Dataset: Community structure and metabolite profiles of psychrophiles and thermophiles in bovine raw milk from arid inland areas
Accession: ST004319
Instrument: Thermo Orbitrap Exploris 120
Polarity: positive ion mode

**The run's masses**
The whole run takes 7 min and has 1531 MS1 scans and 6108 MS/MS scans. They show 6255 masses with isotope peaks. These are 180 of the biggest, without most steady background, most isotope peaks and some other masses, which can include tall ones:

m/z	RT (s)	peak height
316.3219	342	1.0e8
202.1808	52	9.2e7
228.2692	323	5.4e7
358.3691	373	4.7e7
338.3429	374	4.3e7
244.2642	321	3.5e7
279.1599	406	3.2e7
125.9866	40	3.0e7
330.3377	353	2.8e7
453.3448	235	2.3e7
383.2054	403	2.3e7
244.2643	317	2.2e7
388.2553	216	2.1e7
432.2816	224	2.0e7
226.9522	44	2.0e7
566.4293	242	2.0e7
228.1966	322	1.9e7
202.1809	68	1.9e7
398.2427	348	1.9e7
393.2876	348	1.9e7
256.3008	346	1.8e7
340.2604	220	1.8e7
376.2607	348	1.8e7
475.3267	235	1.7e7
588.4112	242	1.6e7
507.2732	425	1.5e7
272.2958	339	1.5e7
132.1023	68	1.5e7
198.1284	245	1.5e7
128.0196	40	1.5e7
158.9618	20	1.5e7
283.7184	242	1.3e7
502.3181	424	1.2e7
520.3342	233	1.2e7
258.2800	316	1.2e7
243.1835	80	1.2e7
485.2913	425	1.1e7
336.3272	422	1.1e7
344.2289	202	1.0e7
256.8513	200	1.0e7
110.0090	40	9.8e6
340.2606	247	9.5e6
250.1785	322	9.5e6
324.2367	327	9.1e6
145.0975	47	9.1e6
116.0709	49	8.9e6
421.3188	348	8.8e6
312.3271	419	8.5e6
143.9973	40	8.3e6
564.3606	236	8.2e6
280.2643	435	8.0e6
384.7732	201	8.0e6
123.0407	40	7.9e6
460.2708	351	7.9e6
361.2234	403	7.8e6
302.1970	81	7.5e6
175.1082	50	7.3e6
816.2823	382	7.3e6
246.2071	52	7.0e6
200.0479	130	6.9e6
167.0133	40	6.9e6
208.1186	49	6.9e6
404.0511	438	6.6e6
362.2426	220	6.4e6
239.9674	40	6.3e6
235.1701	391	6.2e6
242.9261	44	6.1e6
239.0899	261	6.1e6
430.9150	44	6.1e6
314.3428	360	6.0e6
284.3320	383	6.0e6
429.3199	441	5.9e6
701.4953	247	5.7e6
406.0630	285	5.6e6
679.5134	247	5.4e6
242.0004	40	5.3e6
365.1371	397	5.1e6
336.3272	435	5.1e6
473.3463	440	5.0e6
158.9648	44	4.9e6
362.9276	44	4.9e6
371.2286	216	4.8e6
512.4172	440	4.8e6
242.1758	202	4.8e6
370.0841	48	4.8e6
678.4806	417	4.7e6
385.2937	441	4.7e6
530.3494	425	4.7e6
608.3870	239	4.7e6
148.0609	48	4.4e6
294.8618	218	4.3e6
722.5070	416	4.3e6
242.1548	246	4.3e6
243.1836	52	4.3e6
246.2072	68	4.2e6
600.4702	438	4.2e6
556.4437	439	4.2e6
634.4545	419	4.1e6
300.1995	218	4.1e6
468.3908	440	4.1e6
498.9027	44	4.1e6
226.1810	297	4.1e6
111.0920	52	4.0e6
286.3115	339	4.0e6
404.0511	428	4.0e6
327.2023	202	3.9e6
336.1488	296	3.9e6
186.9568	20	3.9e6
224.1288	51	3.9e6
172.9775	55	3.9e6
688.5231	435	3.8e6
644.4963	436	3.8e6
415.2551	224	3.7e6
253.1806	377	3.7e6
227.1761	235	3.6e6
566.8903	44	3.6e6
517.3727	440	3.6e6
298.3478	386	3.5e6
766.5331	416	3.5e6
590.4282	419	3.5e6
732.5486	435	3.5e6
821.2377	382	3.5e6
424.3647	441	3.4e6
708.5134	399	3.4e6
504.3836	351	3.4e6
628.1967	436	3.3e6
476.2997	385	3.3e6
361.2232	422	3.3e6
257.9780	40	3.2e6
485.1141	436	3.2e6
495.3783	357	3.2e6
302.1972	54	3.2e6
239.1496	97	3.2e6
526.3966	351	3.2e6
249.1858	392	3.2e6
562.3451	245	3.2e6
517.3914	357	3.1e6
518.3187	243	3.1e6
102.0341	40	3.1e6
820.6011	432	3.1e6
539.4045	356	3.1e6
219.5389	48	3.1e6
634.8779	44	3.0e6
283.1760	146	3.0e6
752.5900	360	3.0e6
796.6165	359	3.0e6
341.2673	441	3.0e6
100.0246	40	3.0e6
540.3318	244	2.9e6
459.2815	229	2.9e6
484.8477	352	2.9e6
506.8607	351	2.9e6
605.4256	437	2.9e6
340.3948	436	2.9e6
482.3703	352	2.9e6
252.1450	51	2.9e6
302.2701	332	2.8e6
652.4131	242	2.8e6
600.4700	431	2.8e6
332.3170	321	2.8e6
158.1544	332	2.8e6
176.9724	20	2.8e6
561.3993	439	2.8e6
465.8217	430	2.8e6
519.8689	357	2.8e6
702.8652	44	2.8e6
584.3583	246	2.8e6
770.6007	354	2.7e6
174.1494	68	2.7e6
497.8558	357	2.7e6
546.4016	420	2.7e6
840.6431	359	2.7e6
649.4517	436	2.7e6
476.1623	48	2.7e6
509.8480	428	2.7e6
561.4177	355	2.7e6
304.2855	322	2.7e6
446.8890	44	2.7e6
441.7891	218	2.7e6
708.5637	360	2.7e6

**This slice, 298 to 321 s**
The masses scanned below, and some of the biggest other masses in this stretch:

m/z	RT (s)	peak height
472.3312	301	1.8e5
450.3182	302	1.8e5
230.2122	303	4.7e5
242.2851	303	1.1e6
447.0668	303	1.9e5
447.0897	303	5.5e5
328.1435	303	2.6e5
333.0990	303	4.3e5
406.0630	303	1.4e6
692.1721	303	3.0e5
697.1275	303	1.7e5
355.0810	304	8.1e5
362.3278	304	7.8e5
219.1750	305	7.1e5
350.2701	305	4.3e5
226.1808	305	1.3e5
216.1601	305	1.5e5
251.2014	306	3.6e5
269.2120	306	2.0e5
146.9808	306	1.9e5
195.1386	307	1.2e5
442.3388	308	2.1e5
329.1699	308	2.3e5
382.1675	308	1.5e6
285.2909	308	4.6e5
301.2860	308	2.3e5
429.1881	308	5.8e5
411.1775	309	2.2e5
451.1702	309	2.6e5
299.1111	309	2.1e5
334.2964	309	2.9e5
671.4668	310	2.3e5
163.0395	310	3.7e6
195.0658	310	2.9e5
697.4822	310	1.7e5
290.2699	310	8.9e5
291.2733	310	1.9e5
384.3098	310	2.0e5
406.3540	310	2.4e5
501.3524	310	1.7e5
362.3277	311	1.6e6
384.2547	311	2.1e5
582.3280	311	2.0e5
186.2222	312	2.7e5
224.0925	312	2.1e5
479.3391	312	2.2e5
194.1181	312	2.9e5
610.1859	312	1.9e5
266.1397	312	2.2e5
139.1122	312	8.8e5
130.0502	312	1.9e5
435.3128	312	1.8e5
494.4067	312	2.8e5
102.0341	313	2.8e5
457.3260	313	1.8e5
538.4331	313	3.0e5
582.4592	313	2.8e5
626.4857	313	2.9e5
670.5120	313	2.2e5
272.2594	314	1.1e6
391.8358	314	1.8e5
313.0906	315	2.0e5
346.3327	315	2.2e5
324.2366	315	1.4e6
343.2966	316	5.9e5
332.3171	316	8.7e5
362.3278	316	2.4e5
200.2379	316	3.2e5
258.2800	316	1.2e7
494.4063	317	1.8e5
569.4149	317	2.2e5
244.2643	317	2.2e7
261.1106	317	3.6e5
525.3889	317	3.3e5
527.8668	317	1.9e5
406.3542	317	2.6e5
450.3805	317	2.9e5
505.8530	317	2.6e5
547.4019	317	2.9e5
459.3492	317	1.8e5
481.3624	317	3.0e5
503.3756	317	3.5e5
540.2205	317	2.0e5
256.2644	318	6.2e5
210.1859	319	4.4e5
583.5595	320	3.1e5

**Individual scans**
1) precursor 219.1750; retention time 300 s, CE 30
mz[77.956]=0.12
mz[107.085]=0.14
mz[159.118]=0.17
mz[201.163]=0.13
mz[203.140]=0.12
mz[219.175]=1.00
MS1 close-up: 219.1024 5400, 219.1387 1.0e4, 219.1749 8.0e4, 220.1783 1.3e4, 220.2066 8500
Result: Ion formula C15H23O+; adduct and structure open.

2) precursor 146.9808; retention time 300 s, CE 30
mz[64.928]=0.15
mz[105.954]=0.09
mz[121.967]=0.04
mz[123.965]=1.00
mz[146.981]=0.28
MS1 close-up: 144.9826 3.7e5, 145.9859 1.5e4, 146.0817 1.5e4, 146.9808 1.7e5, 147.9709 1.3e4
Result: Likely magnesium adduct ion: MgC2H4N2O2Cl+. Confidence 0.69.

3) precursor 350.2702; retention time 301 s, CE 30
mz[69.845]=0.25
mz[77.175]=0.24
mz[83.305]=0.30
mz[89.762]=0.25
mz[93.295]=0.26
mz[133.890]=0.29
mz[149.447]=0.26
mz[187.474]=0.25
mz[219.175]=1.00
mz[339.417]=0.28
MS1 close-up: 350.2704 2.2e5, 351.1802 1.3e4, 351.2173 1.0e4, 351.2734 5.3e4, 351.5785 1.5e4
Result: Ion formula C21H36NO3+; adduct and structure open. Some main peaks are unassigned, so the spectrum may be mixed.

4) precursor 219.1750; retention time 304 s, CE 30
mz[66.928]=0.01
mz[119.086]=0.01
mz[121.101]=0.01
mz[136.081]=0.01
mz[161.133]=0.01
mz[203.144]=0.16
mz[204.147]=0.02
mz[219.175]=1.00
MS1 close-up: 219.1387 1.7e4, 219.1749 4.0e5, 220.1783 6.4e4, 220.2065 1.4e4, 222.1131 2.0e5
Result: Ion C15H23O+, likely [M+H]+ of C15H22O; structure open. Confidence 0.93.
Possible structures for C15H22O [M+H]+ (probability):
- 3,5-Di-tert-butylbenzaldehyde, CC(C)(C)c1cc(C=O)cc(C(C)(C)C)c1 0.16
- none of these 0.84
Peak assignments:
- 219.175 C15H23O+ precursor
- 203.144 C14H19O+ (CH4 lost)
- 161.133 C12H17+ (C3H6O lost)
- 121.101 C9H13+ (C6H10O lost)
- 119.086 C9H11+

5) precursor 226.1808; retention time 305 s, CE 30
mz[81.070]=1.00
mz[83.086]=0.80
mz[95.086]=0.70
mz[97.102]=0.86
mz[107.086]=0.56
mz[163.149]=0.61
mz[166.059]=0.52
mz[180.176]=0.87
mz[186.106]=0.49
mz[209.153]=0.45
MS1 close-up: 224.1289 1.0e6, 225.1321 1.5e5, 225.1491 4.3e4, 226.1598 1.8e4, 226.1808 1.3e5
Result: Ion formula C13H24NO2+; adduct and structure open. Confidence 0.99.
Peak assignments:
- 180.176 C12H22N+ (CH2O2 lost)
- 163.149 C12H19+ (CH5NO2 lost)
- 107.086 C8H11+
- 97.102 C7H13+
- 95.086 C7H11+
- 83.086 C6H11+
- 81.070 C6H9+

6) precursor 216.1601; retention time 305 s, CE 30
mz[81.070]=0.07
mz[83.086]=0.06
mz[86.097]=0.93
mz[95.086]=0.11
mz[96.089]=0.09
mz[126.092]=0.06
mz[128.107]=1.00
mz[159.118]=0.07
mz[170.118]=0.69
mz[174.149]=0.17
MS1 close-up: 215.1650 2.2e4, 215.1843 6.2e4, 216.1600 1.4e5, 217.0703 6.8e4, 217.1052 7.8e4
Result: C11H21NO3, seen as [M+H]+; assigned to Ethyl 3-(N-butylacetamido)propionate, CCCCN(CCC(=O)OCC)C(C)=O. Confidence 0.93. Likely class: Carboxylic acids and derivatives.
Possible structures for C11H21NO3 [M+H]+ (probability):
- Ethyl 3-(N-butylacetamido)propionate, CCCCN(CCC(=O)OCC)C(C)=O 0.93
- none of these 0.07
Peak assignments:
- 174.149 C9H20NO2+ (C2H2O lost)
- 170.118 C9H16NO2+ (C2H6O lost)
- 128.107 C7H14NO+ from *CN(CCCC)C(C)=O
- 126.092 C7H12NO+ (C4H10O2 lost)
- 95.086 C7H11+
- 86.097 C5H12N+
- 83.086 C6H11+
- 81.070 C6H9+

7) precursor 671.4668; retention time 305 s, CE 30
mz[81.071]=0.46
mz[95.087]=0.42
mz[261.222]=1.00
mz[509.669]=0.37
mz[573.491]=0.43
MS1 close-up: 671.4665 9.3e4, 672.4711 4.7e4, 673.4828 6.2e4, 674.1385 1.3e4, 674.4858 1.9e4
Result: Ion formula C37H68O8P+; adduct and structure open. Confidence 0.93.
Peak assignments:
- 573.491 C37H65O4+ (H3PO4 lost)
- 261.222 C18H29O+
- 95.087 C7H11+
- 81.071 C6H9+

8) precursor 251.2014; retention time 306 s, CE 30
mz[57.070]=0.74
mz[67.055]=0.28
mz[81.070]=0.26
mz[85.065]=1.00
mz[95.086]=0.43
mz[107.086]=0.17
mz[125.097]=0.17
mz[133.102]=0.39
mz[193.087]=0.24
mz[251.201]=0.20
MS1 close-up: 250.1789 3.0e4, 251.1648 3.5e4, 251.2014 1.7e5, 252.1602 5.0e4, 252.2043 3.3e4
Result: Ion formula C16H27O2+; adduct and structure open. Confidence 1.00.
Peak assignments:
- 251.201 C16H27O2+ precursor
- 133.102 C10H13+
- 125.097 C8H13O+
- 107.086 C8H11+
- 95.086 C7H11+
- 85.065 C5H9O+
- 81.070 C6H9+
- 67.055 C5H7+
- 57.070 C4H9+

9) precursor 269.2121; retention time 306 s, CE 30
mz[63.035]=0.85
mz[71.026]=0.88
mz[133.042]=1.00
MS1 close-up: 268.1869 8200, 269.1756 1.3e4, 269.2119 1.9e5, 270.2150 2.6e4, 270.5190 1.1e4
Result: Best ion formula, uncertain: C16H29O3+. A better scan would help confirm this. Some main peaks are unassigned, so the spectrum may be mixed.

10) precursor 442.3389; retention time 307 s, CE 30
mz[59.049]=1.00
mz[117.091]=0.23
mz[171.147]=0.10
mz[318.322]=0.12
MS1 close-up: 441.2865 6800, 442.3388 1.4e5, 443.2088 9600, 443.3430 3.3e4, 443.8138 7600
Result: [M+NH4]+ of C21H44O8; best candidate, uncertain: PPG (7), CC(O)COC(C)COC(C)COC(C)COC(C)COC(C)COC(C)CO. Confidence 0.52.
Possible structures for C21H44O8 [M+NH4]+ (probability):
- PPG (7), CC(O)COC(C)COC(C)COC(C)COC(C)COC(C)COC(C)CO 0.52
- none of these 0.48
Peak assignments:
- 117.091 C6H13O2+
- 59.049 C3H7O+

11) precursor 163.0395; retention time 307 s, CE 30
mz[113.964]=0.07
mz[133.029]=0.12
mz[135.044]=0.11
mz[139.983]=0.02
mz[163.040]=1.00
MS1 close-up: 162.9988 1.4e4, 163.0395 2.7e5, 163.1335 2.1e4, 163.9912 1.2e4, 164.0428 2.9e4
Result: Ion C9H7O3+, likely [M+H]+ of C9H6O3; structure open. Confidence 0.94.
Possible structures (probability):
- 4-Methylphthalic anhydride, Cc1ccc2c(c1)C(=O)OC2=O as [M+H]+ 0.26
- 3-hydroxy-4-methoxy-3H-2-benzofuran-1-one, COc1cccc2c1C(O)OC2=O as [M+H-H2O]+ 0.09
- none of these 0.65
Peak assignments:
- 163.040 C9H7O3+ precursor
- 135.044 C8H7O2+ (CO lost)
- 133.029 C8H5O2+ (CH2O lost)

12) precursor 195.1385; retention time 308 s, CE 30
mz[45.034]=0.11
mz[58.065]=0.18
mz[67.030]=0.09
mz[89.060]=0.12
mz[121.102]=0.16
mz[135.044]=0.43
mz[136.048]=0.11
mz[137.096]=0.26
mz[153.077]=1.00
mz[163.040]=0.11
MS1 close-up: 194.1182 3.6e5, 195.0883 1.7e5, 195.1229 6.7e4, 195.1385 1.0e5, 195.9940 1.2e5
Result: Ion C12H19O2+, likely [M+H]+ of C12H18O2; structure open. Some main peaks are unassigned, so the spectrum may be mixed. The spectrum may be mixed.

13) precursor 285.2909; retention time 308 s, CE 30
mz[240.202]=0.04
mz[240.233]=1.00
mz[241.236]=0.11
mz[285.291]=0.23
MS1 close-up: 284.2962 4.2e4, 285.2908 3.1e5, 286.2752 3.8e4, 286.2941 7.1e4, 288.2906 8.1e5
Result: Tentatively N-[3-(Dimethylamino)propyl]dodecanamide, CCCCCCCCCCCC(=O)NCCCN(C)C or a related isomer (C17H36N2O, [M+H]+). A better scan would help confirm this. Confidence 0.52.
Possible structures for C17H36N2O [M+H]+ (probability):
- N-[3-(Dimethylamino)propyl]dodecanamide, CCCCCCCCCCCC(=O)NCCCN(C)C 0.47
- N-[2-(dimethylamino)ethyl]tridecanamide, CCCCCCCCCCCCC(=O)NCCN(C)C 0.10
- N-[3-(ethylamino)propyl]dodecanamide, CCCCCCCCCCCC(=O)NCCCNCC 0.04
- none of these 0.39
Peak assignments:
- 285.291 C17H37N2O+ precursor
- 240.233 C15H30NO+ (C2H7N lost)

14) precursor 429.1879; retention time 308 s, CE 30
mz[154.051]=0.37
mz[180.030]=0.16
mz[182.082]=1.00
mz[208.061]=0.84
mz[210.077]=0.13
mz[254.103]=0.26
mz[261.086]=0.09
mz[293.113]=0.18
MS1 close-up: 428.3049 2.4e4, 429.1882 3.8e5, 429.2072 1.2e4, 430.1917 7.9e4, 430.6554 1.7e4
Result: Best ion formula, uncertain: C19H29N2O9+. This ion alone may not settle the call. Confidence 0.89.
Peak assignments:
- 293.113 C14H17N2O5+
- 254.103 C12H16NO5+
- 210.077 C10H12NO4+
- 208.061 C10H10NO4+
- 182.082 C9H12NO3+
- 180.030 C8H6NO4+
- 154.051 C7H8NO3+

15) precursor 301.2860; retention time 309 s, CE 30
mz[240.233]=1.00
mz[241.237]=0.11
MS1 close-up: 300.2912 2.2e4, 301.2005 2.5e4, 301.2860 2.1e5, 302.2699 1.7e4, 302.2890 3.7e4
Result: Ion formula C17H37N2O2+; adduct and structure open. Confidence 0.93.
Possible structures (probability):
- lauramidopropyl dimethylamine oxide, CCCCCCCCCCCC(=O)NCCC[N+](C)(C)[O-] as [M+H]+ 0.44
- 3-(dodecanoylamino)propyl-hydroxy-dimethylazanium, CCCCCCCCCCCC(=O)NCCC[N+](C)(C)O as [M]+ 0.04
- N-[2-(2-hydroxyethylamino)ethyl]tridecanamide, CCCCCCCCCCCCC(=O)NCCNCCO as [M+H]+ 0.03
- none of these 0.49
Peak assignments:
- 240.233 C15H30NO+ (C2H7NO lost)

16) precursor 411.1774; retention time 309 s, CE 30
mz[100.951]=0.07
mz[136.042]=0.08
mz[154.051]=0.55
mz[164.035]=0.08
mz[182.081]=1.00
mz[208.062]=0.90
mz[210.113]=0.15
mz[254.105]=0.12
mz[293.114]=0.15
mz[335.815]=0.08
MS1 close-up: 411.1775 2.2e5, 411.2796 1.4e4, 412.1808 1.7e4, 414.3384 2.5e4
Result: Appears at about the same time as scan 14, and together they fit one molecule, C19H28N2O9, as [M+H]+ there and [M+H-H2O]+ here. That would make the ion C19H27N2O8+.
Peak assignments:
- 293.114 C14H17N2O5+
- 210.113 C11H16NO3+
- 208.062 C10H10NO4+
- 182.081 C9H12NO3+
- 164.035 C8H6NO3+
- 154.051 C7H8NO3+

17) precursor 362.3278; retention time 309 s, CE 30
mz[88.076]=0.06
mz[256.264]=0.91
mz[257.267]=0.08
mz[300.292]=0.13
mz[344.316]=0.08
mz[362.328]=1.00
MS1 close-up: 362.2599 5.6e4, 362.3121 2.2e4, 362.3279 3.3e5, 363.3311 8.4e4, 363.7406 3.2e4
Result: Ion C20H44NO4+, likely [M+H]+ of C20H43NO4; structure open. Confidence 0.96.
Possible structures for C20H43NO4 [M+H]+ (probability):
- CCCCCCCCCCCCN(CCO)CCOCCOCCO (in silico) 0.15
- CCCCCCCCCCCCN(CCOCCO)CCOCCO 0.06
- none of these 0.79
Peak assignments:
- 362.328 C20H44NO4+ precursor
- 344.316 C20H42NO3+ (H2O lost)
- 256.264 C16H34NO+
- 88.076 C4H10NO+

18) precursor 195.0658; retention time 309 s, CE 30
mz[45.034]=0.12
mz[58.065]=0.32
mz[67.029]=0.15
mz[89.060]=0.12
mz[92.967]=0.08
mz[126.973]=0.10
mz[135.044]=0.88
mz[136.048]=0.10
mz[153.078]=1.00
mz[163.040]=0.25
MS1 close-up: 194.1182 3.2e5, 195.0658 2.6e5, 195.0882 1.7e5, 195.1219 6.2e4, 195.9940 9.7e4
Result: Ion C10H11O4+, likely [M+H]+ of C10H10O4; structure open. The spectrum may be mixed.

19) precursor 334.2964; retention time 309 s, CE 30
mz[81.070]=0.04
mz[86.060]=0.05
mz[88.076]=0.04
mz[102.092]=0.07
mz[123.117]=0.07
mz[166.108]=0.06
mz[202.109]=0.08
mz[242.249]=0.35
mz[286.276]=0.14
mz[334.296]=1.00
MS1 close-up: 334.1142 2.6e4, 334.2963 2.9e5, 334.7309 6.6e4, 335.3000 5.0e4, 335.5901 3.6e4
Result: Ion C18H40NO4+, likely [M+H]+ of C18H39NO4; structure open. Confidence 0.90.
Possible structures for C18H39NO4 [M+H]+ (probability):
- CCCCCCCCCCCC[N+]([O-])(CCO)CCOCCO (in silico) 0.12
- 3-[2,3-dihydroxypropyl(dodecyl)amino]propane-1,2-diol, CCCCCCCCCCCCN(CC(O)CO)CC(O)CO 0.11
- none of these 0.77
Peak assignments:
- 334.296 C18H40NO4+ precursor
- 242.249 C15H32NO+ (C3H8O3 lost)
- 166.108 C6H16NO4+
- 123.117 C9H15+
- 102.092 C5H12NO+
- 88.076 C4H10NO+
- 86.060 C4H8NO+
- 81.070 C6H9+

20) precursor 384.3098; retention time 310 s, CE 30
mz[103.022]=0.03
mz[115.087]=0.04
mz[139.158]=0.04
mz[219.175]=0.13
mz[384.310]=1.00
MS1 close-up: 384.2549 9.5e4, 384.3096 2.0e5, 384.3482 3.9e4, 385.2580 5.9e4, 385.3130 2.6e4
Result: Elutes with scan 17, and together they fit one molecule, C20H43NO4, as [M+H]+ there and [M+Na]+ here. So this ion is probably C20H43NNaO4+.

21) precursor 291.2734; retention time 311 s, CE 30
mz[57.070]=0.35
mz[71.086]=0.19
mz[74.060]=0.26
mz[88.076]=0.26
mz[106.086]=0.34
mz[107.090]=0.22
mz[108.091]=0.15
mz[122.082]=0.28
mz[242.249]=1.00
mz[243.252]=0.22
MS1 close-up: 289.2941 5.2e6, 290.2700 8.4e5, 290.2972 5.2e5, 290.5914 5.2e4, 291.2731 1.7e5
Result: Ion formula C16H36NO3+; adduct and structure open. What was isolated is the M+1 isotope of that ion. Confidence 0.95.

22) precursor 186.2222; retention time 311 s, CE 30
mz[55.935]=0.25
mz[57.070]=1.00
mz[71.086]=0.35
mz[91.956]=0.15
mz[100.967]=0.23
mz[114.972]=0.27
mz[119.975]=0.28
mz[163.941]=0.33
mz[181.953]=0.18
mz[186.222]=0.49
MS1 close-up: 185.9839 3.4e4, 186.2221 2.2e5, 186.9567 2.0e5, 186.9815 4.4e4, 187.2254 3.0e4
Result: Ion formula C12H28N+; adduct and structure open. The spectrum may be mixed.

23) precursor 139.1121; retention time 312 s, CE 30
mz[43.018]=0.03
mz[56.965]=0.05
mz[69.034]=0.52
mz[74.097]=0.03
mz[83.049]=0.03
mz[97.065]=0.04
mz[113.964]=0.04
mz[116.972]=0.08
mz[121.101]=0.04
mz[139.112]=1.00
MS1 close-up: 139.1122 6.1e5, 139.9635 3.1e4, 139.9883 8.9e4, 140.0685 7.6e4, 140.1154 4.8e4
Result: [M+H]+ of C9H14O, probably Isophorone, CC1=CC(=O)CC(C)(C)C1. Confidence 0.72. Likely class: Organooxygen compounds.
Possible structures for C9H14O [M+H]+ (probability):
- Isophorone, CC1=CC(=O)CC(C)(C)C1 0.72
- 3,4,5-trimethylcyclohex-2-en-1-one, CC1=CC(=O)CC(C)C1C 0.06
- 4-ethyl-3,4-dimethylcyclopent-2-en-1-one, CCC1(C)CC(=O)C=C1C 0.06
- 3,6-dimethylcyclohept-2-en-1-one, CC1=CC(=O)CC(C)CC1 0.04
- none of these 0.12
Peak assignments:
- 139.112 C9H15O+ precursor
- 121.101 C9H13+ (H2O lost)
- 97.065 C6H9O+ (C3H6 lost)
- 83.049 C5H7O+ (C4H8 lost)
- 69.034 C4H5O+ (C5H10 lost)
- 43.018 C2H3O+ (C7H12 lost)

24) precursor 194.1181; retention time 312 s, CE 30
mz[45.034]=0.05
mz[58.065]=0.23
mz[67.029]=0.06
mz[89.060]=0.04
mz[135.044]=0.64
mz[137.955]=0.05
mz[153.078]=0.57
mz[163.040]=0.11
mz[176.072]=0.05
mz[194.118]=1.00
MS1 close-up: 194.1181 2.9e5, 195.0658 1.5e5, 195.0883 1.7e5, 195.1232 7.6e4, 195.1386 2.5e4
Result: Ion formula C11H16NO2+; adduct and structure open. Confidence 0.97.
Possible structures for C11H15NO2 [M+H]+ (probability):
- 1,3-Benzodioxolylbutanamine, CCC(N)Cc1ccc2c(c1)OCO2 0.08
- CNC(C)Cc1cccc(C(=O)O)c1 (in silico) 0.03
- none of these 0.89
Peak assignments:
- 194.118 C11H16NO2+ precursor
- 135.044 C8H7O2+ (C3H9N lost)
- 58.065 C3H8N+
- 45.034 C2H5O+

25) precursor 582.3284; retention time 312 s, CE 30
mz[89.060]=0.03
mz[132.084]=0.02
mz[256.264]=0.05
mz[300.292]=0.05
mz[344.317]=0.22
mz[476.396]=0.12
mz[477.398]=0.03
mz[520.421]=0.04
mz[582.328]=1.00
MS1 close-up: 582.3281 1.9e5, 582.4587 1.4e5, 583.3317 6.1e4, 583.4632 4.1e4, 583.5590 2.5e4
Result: Best ion formula, uncertain: C29H45N5NaO6+. A better scan would help confirm this.

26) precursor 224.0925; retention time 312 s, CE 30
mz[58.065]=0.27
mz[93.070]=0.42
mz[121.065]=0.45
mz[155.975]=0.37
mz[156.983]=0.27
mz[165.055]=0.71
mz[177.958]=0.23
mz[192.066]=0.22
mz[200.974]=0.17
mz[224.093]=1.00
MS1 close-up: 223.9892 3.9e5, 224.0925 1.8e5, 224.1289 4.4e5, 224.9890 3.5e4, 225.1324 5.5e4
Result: Best ion formula, uncertain: C11H14NO4+. Confidence 0.84. The spectrum may be mixed.
Peak assignments:
- 224.093 C11H14NO4+ precursor
- 192.066 C10H10NO3+ (CH4O lost)
- 165.055 C9H9O3+ (C2H5NO lost)
- 121.065 C8H9O+
- 93.070 C7H9+
- 58.065 C3H8N+

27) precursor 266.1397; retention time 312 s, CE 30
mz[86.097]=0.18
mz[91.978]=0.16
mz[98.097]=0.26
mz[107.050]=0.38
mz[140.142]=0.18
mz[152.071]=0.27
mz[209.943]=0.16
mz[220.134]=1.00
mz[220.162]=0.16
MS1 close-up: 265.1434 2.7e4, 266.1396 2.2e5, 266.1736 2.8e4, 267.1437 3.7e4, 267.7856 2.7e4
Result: Ion formula C14H20NO4+; adduct and structure open. Confidence 0.99. Likely class: Carboxylic acids and derivatives.
Peak assignments:
- 220.134 C13H18NO2+ (CH2O2 lost)
- 152.071 C8H10NO2+
- 107.050 C7H7O+
- 98.097 C6H12N+
- 86.097 C5H12N+

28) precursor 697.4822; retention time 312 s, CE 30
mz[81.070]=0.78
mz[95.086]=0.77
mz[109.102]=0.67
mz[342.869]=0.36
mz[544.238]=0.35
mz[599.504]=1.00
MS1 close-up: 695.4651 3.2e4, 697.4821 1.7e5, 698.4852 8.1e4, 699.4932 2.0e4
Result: Ion C39H70O8P+, likely [M+H]+ of C39H69O8P; structure open. Confidence 0.93. Likely class: Glycerophospholipids.
Peak assignments:
- 599.504 C39H67O4+ (H3PO4 lost)
- 109.102 C8H13+
- 95.086 C7H11+
- 81.070 C6H9+

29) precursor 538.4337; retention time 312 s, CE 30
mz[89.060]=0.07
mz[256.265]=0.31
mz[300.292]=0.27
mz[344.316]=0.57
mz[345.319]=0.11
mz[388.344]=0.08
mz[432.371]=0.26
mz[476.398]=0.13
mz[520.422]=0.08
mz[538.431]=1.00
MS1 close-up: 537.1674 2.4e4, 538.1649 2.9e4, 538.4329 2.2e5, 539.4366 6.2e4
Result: Best ion formula, uncertain: C28H60NO8+.

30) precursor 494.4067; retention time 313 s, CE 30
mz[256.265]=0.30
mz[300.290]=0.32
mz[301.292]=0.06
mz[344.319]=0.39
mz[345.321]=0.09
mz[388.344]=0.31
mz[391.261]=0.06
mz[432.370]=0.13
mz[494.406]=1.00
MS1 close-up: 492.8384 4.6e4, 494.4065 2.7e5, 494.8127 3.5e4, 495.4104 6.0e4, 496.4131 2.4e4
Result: Ion C26H56NO7+, likely [M+H]+ of C26H55NO7; structure open.

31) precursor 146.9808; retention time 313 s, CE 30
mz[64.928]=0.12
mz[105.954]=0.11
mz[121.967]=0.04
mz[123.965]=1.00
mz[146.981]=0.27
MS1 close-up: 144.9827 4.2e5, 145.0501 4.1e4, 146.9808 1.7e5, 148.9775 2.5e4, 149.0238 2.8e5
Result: Likely inorganic or metal-containing ion. Confidence 0.65.

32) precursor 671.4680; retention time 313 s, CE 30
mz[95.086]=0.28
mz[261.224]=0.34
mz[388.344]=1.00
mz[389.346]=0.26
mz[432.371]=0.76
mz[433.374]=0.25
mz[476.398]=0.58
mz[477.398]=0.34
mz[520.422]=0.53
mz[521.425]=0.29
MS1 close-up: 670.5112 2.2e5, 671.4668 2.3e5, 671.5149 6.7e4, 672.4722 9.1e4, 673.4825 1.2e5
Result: Best ion formula, uncertain: C37H68O8P+. A better scan would help confirm this.

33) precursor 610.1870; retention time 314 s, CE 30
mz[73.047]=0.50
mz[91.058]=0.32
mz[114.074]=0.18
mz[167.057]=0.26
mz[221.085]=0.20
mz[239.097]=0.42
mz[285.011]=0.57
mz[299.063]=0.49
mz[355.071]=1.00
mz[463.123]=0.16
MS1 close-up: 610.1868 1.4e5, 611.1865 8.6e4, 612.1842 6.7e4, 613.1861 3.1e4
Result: Likely siloxane background ion. Confidence 0.95.

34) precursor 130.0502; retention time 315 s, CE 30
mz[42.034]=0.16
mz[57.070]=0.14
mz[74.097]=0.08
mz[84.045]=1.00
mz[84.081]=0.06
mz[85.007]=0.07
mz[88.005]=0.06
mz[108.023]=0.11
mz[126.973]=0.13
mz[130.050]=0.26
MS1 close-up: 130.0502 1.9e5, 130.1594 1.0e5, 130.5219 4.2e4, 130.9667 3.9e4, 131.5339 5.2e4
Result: [M+H]+ of C5H7NO3, probably Pyroglutamic acid, O=C1CCC(C(=O)O)N1. Confidence 0.73. Likely class: Carboxylic acids and derivatives. The spectrum may be mixed.
Possible structures for C5H7NO3 [M+H]+ (probability):
- Pyroglutamic acid, O=C1CCC(C(=O)O)N1 0.73
- none of these 0.27
Peak assignments:
- 130.050 C5H8NO3+ precursor
- 84.045 C4H6NO+ (CH2O2 lost)
- 42.034 C2H4N+ (C3H4O3 lost)

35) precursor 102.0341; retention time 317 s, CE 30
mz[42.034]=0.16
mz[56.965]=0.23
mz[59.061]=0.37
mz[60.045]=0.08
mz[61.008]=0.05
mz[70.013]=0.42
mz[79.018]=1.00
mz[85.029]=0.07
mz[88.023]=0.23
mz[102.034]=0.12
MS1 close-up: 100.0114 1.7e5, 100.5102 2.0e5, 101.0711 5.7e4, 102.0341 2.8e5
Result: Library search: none. No confident formula.

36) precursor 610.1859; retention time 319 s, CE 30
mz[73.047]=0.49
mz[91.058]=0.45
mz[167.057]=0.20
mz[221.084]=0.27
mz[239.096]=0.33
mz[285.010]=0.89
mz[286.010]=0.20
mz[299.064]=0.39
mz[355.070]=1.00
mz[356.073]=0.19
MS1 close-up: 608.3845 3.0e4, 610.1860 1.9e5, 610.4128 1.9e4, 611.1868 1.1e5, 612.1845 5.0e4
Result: Likely siloxane background ion. A better scan would help confirm this. Confidence 0.93.

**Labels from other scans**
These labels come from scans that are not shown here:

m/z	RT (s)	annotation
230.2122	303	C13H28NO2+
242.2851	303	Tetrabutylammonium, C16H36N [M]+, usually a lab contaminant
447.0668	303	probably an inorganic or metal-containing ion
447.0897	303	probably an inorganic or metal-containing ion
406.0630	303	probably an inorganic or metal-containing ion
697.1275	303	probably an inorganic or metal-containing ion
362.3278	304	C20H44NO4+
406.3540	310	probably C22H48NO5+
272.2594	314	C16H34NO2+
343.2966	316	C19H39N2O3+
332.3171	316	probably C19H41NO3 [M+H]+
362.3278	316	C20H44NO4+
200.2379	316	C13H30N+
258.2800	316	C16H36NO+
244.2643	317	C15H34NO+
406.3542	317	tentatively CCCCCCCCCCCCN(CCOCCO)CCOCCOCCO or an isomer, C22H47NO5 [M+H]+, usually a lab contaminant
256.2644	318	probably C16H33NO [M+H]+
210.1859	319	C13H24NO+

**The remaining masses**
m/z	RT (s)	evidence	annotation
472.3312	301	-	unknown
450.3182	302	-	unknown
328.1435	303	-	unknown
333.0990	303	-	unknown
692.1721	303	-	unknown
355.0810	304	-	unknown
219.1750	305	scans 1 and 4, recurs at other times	probably C15H22O [M+H]+ (perhaps background, or a peak's tail)
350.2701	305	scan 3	probably C21H36NO3+ (the spectrum may be mixed)
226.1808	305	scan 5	C13H24NO2+
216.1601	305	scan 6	Ethyl 3-(N-butylacetamido)propionate, C11H21NO3 [M+H]+
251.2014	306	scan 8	C16H27O2+
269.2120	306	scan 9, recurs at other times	tentatively C16H29O3+ (the spectrum may be mixed) (perhaps background, or a peak's tail)
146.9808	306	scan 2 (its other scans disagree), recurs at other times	probably a magnesium adduct ion (perhaps background, or a peak's tail)
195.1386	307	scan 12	probably C12H18O2 [M+H]+ (the spectrum may be mixed)
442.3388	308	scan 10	tentatively PPG (7), C21H44O8 [M+NH4]+, usually a lab contaminant
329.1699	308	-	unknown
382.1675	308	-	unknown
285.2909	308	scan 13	tentatively N-[3-(Dimethylamino)propyl]dodecanamide or an isomer, C17H36N2O [M+H]+, usually a lab contaminant
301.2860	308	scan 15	C17H37N2O2+
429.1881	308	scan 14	tentatively C19H29N2O9+, which with 451.1702 and 411.1775 fits [M+H]+ of C19H28N2O9
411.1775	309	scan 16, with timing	probably [M+H-H2O]+ of the molecule that gives 429.1881 (tentatively C19H28N2O9)
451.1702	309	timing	probably [M+Na]+ of the molecule that gives 429.1881 (tentatively C19H28N2O9)
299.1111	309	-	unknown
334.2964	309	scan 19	probably C18H39NO4 [M+H]+
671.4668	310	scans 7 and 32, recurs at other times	C37H68O8P+ (perhaps background, or a peak's tail)
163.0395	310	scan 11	probably C9H6O3 [M+H]+
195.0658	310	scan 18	probably C10H10O4 [M+H]+ (the spectrum may be mixed)
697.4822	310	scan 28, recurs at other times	probably C39H69O8P [M+H]+ (perhaps background, or a peak's tail)
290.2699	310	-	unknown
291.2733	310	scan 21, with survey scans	probably an isotope peak of 290.2699
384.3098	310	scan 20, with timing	probably [M+Na]+ of the molecule that gives 362.3277 (C20H43NO4)
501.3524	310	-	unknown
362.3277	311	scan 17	probably C20H43NO4 [M+H]+
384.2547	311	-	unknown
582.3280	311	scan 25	tentatively C29H45N5NaO6+
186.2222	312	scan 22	probably C12H28N+ (the spectrum may be mixed)
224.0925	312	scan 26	tentatively C11H14NO4+ (the spectrum may be mixed)
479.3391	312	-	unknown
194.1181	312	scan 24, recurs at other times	C11H16NO2+ (perhaps background, or a peak's tail)
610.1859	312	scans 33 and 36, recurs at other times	probably a siloxane background ion (perhaps background, or a peak's tail)
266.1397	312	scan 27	C14H20NO4+
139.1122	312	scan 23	likely Isophorone, C9H14O [M+H]+
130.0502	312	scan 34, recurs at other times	likely Pyroglutamic acid, C5H7NO3 [M+H]+ (the spectrum may be mixed) (perhaps background, or a peak's tail)
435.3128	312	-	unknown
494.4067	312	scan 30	probably C26H55NO7 [M+H]+
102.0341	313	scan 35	unknown
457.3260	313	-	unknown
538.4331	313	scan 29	tentatively C28H60NO8+
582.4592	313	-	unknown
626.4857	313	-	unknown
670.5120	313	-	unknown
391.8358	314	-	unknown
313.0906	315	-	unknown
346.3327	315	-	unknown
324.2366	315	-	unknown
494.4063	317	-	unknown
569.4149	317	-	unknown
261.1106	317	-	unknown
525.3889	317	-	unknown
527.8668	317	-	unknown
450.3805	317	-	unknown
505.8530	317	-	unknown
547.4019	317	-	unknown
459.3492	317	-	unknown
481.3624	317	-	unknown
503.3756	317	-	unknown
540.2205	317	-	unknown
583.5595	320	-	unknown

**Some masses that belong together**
- At 308 s, 3 masses probably come from one molecule, C19H28N2O9: 429.1881 [M+H]+, 451.1702 [M+Na]+ and 411.1775 [M+H-H2O]+.
- At 311 s, 2 masses probably come from one molecule, C20H43NO4: 362.3277 [M+H]+ and 384.3098 [M+Na]+.